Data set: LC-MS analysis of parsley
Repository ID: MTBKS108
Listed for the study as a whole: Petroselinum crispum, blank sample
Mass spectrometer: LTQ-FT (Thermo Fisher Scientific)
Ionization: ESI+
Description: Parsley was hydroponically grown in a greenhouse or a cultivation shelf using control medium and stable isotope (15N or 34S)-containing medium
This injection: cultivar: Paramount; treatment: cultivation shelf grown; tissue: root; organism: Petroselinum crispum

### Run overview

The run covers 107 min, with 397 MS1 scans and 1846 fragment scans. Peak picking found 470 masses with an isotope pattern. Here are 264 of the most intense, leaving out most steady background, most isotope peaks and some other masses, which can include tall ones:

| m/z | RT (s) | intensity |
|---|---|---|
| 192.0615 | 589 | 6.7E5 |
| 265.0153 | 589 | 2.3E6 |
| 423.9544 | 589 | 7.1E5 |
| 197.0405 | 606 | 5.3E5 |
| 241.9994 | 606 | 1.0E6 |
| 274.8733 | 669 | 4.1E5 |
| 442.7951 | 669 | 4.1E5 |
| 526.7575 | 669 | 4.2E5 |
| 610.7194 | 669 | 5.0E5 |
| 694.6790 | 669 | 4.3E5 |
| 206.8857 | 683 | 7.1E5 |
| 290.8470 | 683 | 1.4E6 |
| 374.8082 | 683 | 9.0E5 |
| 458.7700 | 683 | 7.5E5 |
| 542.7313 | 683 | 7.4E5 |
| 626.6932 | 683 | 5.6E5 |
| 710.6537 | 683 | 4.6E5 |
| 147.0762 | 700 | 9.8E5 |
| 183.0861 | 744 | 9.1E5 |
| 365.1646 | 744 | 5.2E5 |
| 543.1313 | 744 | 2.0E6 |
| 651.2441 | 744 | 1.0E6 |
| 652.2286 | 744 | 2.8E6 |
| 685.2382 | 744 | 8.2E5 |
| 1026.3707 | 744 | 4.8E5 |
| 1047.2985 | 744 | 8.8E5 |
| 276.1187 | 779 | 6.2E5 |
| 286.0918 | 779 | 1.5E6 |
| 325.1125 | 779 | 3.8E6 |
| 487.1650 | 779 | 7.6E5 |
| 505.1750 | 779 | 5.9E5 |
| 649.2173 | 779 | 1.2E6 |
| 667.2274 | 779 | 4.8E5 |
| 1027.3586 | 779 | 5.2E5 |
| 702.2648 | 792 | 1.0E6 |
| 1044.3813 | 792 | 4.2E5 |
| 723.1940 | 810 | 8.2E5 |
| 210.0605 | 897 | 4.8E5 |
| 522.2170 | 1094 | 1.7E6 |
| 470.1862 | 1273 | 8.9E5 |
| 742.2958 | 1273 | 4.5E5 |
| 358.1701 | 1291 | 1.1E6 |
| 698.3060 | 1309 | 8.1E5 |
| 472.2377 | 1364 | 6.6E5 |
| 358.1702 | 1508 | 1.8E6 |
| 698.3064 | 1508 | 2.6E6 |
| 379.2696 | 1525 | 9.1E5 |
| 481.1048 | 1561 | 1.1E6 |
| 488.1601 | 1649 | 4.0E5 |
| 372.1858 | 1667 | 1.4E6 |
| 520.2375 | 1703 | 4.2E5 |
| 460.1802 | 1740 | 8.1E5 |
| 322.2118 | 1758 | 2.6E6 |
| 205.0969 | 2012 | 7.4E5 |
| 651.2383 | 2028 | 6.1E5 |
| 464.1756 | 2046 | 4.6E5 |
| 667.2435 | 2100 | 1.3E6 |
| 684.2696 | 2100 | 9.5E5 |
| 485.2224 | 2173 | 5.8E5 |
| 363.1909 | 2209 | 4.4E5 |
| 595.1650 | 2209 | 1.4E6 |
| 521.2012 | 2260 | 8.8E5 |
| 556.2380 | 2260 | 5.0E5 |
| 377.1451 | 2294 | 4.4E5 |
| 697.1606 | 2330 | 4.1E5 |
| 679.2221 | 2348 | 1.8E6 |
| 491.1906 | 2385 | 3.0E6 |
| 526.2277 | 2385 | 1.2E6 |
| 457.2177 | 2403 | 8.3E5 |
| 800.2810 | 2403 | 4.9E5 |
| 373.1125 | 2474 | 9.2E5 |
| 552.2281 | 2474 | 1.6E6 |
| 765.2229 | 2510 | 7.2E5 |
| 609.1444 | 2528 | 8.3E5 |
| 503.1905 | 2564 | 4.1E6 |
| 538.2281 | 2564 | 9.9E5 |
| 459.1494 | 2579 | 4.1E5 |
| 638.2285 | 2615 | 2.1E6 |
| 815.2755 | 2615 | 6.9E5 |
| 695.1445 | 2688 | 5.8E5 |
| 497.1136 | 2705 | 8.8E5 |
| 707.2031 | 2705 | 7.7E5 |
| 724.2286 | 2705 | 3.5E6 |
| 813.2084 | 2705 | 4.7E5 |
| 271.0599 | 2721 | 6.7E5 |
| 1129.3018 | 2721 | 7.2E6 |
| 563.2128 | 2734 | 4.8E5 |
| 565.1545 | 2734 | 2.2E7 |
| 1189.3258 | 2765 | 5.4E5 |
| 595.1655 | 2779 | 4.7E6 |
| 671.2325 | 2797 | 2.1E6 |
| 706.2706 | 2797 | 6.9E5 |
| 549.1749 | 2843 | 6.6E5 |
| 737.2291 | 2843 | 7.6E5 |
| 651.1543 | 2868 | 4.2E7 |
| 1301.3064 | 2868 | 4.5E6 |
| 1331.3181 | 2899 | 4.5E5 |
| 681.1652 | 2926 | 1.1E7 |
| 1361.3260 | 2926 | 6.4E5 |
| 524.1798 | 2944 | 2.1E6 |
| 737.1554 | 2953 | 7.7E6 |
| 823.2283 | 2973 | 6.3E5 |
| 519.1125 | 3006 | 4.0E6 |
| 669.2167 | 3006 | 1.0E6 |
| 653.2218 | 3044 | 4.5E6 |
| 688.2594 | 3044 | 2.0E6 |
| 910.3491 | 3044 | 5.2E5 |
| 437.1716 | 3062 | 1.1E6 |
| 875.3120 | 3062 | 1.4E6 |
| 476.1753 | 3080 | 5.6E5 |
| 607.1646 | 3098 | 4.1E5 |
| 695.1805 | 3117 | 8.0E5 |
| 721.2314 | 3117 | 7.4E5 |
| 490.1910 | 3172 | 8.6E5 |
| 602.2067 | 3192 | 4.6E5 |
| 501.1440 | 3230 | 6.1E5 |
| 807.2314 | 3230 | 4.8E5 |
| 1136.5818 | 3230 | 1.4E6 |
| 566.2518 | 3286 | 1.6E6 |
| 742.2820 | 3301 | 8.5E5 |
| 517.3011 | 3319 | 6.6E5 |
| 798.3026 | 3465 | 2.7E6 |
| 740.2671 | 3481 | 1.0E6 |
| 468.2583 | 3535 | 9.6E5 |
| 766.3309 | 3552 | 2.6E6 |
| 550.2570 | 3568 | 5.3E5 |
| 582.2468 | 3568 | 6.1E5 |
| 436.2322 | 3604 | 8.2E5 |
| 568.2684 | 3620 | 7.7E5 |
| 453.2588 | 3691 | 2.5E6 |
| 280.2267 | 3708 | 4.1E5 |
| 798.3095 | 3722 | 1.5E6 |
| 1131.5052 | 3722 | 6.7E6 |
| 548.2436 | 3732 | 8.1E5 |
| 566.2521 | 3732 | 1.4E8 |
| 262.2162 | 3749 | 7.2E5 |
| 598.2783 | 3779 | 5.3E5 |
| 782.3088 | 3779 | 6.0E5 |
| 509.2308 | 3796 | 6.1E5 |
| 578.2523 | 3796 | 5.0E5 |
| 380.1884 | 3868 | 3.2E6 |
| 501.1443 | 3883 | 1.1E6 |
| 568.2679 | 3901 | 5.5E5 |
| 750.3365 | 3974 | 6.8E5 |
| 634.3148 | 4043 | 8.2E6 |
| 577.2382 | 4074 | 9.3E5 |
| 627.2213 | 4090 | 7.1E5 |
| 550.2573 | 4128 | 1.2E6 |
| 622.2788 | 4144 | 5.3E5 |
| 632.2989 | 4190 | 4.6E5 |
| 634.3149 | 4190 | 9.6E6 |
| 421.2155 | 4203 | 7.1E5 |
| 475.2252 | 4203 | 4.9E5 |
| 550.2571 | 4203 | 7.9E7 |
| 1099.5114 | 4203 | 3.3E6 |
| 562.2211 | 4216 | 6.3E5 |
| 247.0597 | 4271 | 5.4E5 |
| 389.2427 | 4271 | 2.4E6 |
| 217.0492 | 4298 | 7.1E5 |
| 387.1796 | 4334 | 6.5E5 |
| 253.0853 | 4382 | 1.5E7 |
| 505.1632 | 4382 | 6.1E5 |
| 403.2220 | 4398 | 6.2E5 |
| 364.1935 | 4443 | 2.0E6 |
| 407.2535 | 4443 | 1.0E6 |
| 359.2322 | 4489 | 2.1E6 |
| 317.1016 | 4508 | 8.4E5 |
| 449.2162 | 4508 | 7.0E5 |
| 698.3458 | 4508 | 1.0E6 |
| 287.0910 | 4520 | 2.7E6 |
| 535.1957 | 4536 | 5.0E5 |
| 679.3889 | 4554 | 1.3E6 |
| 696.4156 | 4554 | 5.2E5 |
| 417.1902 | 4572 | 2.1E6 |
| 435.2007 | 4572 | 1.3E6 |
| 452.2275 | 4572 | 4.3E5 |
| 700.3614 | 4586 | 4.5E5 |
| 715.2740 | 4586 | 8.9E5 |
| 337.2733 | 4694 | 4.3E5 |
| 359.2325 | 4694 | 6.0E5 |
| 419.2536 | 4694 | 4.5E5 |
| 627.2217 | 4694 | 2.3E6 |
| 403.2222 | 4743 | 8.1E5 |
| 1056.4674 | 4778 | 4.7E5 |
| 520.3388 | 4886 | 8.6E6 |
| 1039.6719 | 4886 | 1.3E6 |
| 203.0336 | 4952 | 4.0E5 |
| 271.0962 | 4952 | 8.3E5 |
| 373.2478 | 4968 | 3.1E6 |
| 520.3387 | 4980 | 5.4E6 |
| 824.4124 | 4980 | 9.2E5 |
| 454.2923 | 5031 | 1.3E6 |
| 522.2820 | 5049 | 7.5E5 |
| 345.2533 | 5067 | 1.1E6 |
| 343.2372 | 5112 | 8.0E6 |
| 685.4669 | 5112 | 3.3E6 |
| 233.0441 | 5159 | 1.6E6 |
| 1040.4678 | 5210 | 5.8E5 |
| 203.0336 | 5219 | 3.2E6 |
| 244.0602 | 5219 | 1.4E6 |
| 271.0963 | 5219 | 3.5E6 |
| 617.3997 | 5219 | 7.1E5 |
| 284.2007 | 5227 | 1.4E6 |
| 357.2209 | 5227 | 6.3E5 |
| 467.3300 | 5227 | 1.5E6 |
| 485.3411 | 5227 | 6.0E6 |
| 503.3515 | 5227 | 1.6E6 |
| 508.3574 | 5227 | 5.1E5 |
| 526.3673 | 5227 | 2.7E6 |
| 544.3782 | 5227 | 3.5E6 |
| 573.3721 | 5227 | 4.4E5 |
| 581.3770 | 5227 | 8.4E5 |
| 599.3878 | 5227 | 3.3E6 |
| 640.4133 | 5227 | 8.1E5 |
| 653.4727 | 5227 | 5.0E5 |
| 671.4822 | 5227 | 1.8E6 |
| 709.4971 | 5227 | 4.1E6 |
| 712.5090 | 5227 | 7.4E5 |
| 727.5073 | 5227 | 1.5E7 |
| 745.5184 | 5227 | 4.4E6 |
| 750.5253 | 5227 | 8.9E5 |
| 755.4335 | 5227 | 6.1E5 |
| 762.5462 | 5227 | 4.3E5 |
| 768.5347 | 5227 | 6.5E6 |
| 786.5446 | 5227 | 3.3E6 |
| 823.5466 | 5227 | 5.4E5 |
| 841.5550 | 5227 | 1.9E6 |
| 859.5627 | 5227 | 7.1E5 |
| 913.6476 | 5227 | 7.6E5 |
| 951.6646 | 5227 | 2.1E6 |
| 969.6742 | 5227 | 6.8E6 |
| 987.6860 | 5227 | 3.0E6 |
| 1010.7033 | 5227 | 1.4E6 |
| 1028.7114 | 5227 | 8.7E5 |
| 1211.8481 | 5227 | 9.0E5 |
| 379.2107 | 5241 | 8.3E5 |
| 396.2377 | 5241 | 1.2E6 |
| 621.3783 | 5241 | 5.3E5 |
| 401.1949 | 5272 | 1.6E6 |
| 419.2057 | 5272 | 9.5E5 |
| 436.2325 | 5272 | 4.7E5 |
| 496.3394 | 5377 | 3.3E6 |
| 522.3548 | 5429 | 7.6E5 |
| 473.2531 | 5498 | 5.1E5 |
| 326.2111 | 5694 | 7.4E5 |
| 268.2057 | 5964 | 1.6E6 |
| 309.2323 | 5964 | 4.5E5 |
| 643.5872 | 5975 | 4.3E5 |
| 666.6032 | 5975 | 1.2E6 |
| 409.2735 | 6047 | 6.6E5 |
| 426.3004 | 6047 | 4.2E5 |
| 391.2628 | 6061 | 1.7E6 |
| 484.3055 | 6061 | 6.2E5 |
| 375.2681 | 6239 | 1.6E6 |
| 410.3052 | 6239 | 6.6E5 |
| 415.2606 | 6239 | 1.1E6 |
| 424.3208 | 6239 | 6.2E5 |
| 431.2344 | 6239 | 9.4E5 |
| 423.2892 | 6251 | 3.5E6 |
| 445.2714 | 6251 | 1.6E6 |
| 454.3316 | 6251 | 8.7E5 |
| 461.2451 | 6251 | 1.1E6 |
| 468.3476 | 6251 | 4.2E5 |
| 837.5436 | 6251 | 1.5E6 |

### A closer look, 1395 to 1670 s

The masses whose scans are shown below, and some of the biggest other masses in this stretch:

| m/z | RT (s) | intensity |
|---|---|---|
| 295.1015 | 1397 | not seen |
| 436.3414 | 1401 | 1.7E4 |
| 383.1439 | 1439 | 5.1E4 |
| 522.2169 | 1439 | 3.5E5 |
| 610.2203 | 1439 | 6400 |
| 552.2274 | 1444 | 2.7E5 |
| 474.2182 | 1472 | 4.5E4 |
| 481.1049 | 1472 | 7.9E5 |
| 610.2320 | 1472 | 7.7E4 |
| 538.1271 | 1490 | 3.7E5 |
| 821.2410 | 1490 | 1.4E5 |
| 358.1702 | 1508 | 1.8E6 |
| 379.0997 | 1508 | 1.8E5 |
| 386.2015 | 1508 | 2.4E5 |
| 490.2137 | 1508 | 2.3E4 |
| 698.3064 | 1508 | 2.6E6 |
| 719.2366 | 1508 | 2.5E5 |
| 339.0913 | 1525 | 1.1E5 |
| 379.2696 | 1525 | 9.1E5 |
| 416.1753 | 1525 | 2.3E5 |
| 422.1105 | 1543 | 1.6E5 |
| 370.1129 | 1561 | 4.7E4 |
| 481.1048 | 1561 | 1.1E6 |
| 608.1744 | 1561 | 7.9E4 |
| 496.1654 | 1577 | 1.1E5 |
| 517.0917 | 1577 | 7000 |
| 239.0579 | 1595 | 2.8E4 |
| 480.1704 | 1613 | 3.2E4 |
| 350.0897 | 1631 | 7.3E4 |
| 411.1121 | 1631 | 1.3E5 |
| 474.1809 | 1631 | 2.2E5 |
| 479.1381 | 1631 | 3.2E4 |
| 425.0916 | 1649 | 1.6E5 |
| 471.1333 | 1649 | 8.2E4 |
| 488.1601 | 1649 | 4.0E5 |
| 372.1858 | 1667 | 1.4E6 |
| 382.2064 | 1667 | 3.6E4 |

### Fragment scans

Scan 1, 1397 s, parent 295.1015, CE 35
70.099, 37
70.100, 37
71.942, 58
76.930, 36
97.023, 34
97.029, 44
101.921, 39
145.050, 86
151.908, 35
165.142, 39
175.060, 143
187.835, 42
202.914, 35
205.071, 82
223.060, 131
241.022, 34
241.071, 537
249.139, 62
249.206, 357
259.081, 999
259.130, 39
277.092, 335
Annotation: Composition C11H19O9+; not identified further. Confidence 0.97.
Fragment ions: 277.092 = C11H17O8+ loss of H2O | 259.081 = C11H15O7+ loss of 2 H2O | 241.071 = C11H13O6+ loss of 3 H2O | 223.060 = C11H11O5+ | 205.071 = C8H13O6+ loss of C3H6O3 | 175.060 = C7H11O5+ loss of C4H8O4 | 145.050 = C6H9O4+ loss of C5H10O5 | 97.029 = C5H5O2+ loss of C6H14O7

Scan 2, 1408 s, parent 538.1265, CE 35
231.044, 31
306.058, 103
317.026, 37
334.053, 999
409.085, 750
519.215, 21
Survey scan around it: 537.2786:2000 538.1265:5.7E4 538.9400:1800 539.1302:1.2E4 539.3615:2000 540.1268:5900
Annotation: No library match. Formula: undetermined. Precursor loses C5H7NO3 to 409.085.

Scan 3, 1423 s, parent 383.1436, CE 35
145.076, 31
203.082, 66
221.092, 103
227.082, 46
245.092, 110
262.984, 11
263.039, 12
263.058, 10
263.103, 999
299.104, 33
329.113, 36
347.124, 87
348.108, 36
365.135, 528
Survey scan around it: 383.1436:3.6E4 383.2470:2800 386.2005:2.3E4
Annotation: Tentative composition C17H23N2O8+. Confidence 0.52.
Fragment ions: 365.135 = C17H21N2O7+ loss of H2O | 347.124 = C17H19N2O6+ loss of 2 H2O | 263.103 = C13H15N2O4+ loss of C4H8O4 | 245.092 = C13H13N2O3+ loss of C4H10O5 | 221.092 = C11H13N2O3+ loss of C6H10O5 | 203.082 = C11H11N2O2+ loss of C6H12O6

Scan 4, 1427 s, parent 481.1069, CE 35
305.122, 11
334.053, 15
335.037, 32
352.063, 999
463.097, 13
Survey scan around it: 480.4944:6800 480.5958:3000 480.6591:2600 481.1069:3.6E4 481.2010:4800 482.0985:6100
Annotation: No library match. Formula: undetermined. Precursor loses C5H7NO3 to 352.063.

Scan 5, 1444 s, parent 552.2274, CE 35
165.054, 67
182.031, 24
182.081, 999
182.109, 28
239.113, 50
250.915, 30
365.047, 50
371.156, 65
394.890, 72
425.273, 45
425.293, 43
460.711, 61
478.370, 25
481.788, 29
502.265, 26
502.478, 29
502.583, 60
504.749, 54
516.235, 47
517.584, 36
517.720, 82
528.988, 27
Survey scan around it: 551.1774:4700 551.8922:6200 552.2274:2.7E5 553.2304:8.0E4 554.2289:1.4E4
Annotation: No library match. Formula candidates: C23H38NO14+ 0.22.

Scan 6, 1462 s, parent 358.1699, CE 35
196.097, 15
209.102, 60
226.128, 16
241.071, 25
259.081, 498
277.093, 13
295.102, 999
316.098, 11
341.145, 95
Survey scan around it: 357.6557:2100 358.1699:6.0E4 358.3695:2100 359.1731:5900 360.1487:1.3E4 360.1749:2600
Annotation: Tentative composition C13H28NO10+. Confidence 0.69. Likely class: Organooxygen compounds.
Fragment ions: 341.145 = C13H25O10+ loss of NH3 | 295.102 = C11H19O9+ | 259.081 = C11H15O7+ | 209.102 = C8H17O6+ loss of C5H11NO4

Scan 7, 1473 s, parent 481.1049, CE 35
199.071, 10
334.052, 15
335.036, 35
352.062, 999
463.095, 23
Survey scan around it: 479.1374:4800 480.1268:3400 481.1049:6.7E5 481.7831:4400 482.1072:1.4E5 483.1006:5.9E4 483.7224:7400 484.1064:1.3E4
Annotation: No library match. Formula candidates: C15H21N4O14+ 0.20; C16H25N4O9S2+ 0.10. Precursor loses C5H7NO3 to 352.062.

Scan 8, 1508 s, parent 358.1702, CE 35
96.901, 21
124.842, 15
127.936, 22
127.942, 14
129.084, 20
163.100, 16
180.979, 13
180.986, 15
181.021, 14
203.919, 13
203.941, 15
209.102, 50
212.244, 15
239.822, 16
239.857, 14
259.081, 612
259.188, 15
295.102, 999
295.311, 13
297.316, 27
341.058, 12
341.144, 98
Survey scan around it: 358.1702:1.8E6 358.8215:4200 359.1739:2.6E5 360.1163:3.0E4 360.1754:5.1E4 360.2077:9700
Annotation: Tentative composition C13H28NO10+. Confidence 0.69. Likely class: Organooxygen compounds.
Fragment ions: 341.144 = C13H25O10+ loss of NH3 | 295.102 = C11H19O9+ | 259.081 = C11H15O7+ | 209.102 = C8H17O6+ loss of C5H11NO4

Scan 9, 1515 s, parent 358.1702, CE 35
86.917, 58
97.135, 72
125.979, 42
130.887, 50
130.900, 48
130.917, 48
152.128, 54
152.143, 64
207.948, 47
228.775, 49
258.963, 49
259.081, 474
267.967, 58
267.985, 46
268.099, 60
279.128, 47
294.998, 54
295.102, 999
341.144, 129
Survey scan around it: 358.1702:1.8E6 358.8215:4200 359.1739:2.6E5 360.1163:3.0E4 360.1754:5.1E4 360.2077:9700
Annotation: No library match. Formula: undetermined. Precursor loses NH3 to 341.144.

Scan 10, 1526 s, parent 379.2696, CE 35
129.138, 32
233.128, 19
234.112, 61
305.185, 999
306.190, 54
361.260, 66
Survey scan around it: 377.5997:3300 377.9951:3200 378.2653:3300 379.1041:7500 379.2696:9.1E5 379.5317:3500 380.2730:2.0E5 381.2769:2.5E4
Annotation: Tentative composition C20H35N4O3+. Confidence 0.60.
Fragment ions: 361.260 = C20H33N4O2+ loss of H2O | 305.185 = C17H25N2O3+ loss of C3H10N2 | 234.112 = C13H16NO3+ loss of C7H19N3

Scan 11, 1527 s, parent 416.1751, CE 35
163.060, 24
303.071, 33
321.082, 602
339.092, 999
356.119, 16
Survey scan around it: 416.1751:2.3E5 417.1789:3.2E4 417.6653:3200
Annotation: Ion C15H30NO12+, likely [M+NH4]+ of C15H26O12; structure open. Confidence 0.88. Likely class: Organooxygen compounds.
Fragment ions: 339.092 = C12H19O11+ | 321.082 = C12H17O10+

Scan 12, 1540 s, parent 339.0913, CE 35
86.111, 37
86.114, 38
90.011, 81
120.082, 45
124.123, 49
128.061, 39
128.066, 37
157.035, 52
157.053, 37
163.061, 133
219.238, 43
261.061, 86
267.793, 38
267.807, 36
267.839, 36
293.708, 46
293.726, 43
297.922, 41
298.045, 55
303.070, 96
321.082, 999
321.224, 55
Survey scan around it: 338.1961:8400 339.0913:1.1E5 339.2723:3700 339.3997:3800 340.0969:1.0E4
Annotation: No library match. Formula: undetermined. Precursor loses H2O to 321.082, C6H8O6 to 163.061.

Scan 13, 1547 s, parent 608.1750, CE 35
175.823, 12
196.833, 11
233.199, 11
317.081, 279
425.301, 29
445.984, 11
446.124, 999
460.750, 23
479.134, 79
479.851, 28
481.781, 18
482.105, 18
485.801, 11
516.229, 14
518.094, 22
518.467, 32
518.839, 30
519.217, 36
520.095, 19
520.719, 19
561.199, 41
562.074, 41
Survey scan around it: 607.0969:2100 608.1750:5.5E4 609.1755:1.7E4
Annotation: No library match. Formula candidates: C31H30NO12+ 0.38. Precursor loses C6H10O5 to 446.124.

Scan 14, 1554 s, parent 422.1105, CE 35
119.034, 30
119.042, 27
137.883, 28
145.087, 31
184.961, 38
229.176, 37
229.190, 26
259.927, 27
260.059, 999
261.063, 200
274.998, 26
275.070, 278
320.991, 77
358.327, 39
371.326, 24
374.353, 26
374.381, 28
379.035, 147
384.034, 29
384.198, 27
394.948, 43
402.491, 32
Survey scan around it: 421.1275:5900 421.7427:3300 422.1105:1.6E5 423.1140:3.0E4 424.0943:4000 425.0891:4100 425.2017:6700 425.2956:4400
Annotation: Tentative composition C19H21ClN3O6+. Confidence 0.57.
Fragment ions: 320.991 = C13H6ClN2O6+ loss of C6H15N | 275.070 = C18H11O3+ | 260.059 = C13H11ClN3O+ loss of C6H10O5
Candidates for C19H20ClN3O6 [M+H]+, with the chance of each: 38% Cn1cnc2cc(-c3ccc(OC4OC(CO)C(O)C(O)C4O)c(Cl)c3)cnc21 | 62% none of these

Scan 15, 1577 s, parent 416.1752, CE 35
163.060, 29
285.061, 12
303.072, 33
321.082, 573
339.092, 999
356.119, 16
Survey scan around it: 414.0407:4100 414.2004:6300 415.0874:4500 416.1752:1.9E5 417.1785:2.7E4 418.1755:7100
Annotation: Ion C15H30NO12+, likely [M+NH4]+ of C15H26O12; structure open. Confidence 0.88. Likely class: Organooxygen compounds.
Fragment ions: 339.092 = C12H19O11+ | 321.082 = C12H17O10+

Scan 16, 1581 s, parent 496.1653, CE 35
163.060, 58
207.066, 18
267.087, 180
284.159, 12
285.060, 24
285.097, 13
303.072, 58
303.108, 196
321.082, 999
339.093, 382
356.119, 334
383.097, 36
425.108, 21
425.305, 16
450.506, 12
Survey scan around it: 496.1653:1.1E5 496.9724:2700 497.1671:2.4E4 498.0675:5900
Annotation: The ion is best explained as C19H30NO14+.
Fragment ions: 356.119 = C12H22NO11+ loss of C7H8O3 | 339.093 = C12H19O11+ loss of C7H11NO3 | 321.082 = C12H17O10+ loss of C7H13NO4 | 303.108 = C13H19O8+ loss of C6H11NO6 | 303.072 = C12H15O9+ loss of C7H15NO5 | 267.087 = C13H15O6+ | 163.060 = C6H11O5+

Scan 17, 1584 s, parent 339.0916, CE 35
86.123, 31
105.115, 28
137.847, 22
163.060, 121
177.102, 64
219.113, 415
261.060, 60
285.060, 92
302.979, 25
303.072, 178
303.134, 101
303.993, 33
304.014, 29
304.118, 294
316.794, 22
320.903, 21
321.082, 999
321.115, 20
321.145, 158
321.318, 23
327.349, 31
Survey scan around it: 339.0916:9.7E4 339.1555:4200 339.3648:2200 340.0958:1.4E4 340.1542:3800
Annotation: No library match. Formula: undetermined. Precursor loses H2O to 321.082, C6H8O6 to 163.060.

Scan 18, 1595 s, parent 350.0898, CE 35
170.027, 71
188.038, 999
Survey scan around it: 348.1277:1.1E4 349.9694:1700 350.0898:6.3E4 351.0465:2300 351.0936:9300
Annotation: Ion C13H20NO8S+, likely [M+H]+ of C13H19NO8S; structure open. Confidence 0.85.
Fragment ions: 188.038 = C7H10NO3S+ loss of C6H10O5 | 170.027 = C7H8NO2S+ loss of C6H12O6

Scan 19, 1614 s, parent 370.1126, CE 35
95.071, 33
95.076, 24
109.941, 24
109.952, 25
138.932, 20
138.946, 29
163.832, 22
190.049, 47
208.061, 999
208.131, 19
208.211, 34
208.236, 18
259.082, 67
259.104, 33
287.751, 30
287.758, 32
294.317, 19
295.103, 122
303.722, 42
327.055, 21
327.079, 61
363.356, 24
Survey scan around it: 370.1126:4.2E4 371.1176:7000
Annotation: Tentative composition C16H20NO9+. Confidence 0.80.
Fragment ions: 259.082 = C11H15O7+ loss of C5H5NO2 | 208.061 = C10H10NO4+ loss of C6H10O5

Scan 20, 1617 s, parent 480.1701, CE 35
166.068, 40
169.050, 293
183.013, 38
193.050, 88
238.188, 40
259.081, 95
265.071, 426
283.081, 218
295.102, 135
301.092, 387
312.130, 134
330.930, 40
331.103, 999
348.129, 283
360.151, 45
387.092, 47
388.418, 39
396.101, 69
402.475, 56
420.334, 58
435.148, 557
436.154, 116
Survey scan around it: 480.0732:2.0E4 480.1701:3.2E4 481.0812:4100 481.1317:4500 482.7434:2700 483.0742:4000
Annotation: Tentative composition C19H30NO13+. Confidence 0.59.
Fragment ions: 435.148 = C18H27O12+ loss of CH3NO | 387.092 = C16H19O11+ | 360.151 = C12H26NO11+ loss of C7H4O2 | 348.129 = C14H22NO9+ loss of C5H8O4 | 331.103 = C14H19O9+ loss of C5H11NO4 | 312.130 = C11H22NO9+ loss of C8H8O4 | 301.092 = C13H17O8+ loss of C6H13NO5 | 295.102 = C11H19O9+ loss of C8H11NO4 | 283.081 = C13H15O7+ loss of C6H15NO6 | 259.081 = C11H15O7+ | 193.050 = C10H9O4+ | 169.050 = C8H9O4+

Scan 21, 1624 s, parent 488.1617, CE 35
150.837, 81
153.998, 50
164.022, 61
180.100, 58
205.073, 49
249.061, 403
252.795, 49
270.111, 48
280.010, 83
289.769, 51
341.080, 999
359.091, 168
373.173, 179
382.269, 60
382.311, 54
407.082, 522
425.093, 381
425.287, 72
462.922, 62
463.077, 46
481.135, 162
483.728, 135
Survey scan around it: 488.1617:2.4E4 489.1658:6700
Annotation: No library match. Formula candidates: C25H25F3N3O2S+ 0.60. If right, neutral C25H24F3N3O2S, [M+H]+. Assuming C25H25F3N3O2S+: fragment formulas: 425.093 C23H16F3N2OS+, 407.082 C23H14F3N2S+, 270.111 C14H15F3NO+, 180.100 C8H13F3N+.

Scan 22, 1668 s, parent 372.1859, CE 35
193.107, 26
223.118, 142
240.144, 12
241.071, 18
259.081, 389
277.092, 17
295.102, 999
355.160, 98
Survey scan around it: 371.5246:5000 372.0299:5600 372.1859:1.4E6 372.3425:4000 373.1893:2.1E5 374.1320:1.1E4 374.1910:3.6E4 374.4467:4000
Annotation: Ion C14H30NO10+, likely [M+NH4]+ of C14H26O10; structure open. Confidence 0.97. Likely class: Organooxygen compounds.
Fragment ions: 355.160 = C14H27O10+ loss of NH3 | 295.102 = C11H19O9+ | 259.081 = C11H15O7+ | 223.118 = C9H19O6+ loss of C5H11NO4
Candidates for C14H26O10 [M+NH4]+, with the chance of each: 16% CC(C)OC1OC(COC2OCC(O)C(O)C2O)C(O)C(O)C1O | 15% CC(C)OC1OC(COC2OCC(O)(CO)C2O)C(O)C(O)C1O | 10% CCCOC1OC(CO)C(O)C(O)C1OC1OCC(O)C(O)C1O | 5% CC(C)OC1OC(COC2OC(CO)C(O)C2O)C(O)C(O)C1O | 54% none of these

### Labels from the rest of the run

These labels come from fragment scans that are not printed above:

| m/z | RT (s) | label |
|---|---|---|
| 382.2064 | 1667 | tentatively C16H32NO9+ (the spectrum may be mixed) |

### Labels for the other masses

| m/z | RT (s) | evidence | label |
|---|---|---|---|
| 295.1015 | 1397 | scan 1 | C11H19O9+ (not in the survey scan, so doubtful) |
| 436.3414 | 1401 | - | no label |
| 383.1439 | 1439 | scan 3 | tentatively C17H23N2O8+ |
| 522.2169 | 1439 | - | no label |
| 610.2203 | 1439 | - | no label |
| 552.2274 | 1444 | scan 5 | no label |
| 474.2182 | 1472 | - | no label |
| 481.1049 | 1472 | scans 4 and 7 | no label |
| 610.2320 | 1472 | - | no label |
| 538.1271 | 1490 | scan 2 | no label |
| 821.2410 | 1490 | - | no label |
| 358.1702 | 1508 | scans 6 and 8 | tentatively C13H28NO10+, which with 379.0997 and 719.2366 fits [M+NH4]+ of C13H24O10 |
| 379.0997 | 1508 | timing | probably [M+K]+ of the molecule that gives 358.1702 (tentatively C13H24O10) |
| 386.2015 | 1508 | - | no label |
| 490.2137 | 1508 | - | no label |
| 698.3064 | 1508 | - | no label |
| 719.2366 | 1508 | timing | probably [2M+K]+ of the molecule that gives 358.1702 (tentatively C13H24O10) |
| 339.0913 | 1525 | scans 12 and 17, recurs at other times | no label (perhaps background, or a peak's tail) |
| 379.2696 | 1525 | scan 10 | tentatively C20H35N4O3+ |
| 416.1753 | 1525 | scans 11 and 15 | probably C15H26O12 [M+NH4]+ |
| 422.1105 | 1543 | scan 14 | tentatively C19H21ClN3O6+ |
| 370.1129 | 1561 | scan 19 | tentatively C16H20NO9+ |
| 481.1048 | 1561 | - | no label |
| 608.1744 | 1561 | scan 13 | no label |
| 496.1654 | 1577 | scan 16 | C19H30NO14+ |
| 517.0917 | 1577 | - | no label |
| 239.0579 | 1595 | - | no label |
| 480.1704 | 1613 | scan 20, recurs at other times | tentatively C19H30NO13+ (perhaps background, or a peak's tail) |
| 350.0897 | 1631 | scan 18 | probably C13H19NO8S [M+H]+ |
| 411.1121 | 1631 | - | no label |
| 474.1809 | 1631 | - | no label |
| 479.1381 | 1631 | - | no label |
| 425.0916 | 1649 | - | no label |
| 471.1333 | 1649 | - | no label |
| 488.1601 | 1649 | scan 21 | no label |
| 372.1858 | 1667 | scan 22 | probably C14H26O10 [M+NH4]+ |

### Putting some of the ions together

- At 1508 s, 3 masses probably come from one molecule, C13H24O10: 358.1702 [M+NH4]+, 379.0997 [M+K]+ and 719.2366 [2M+K]+.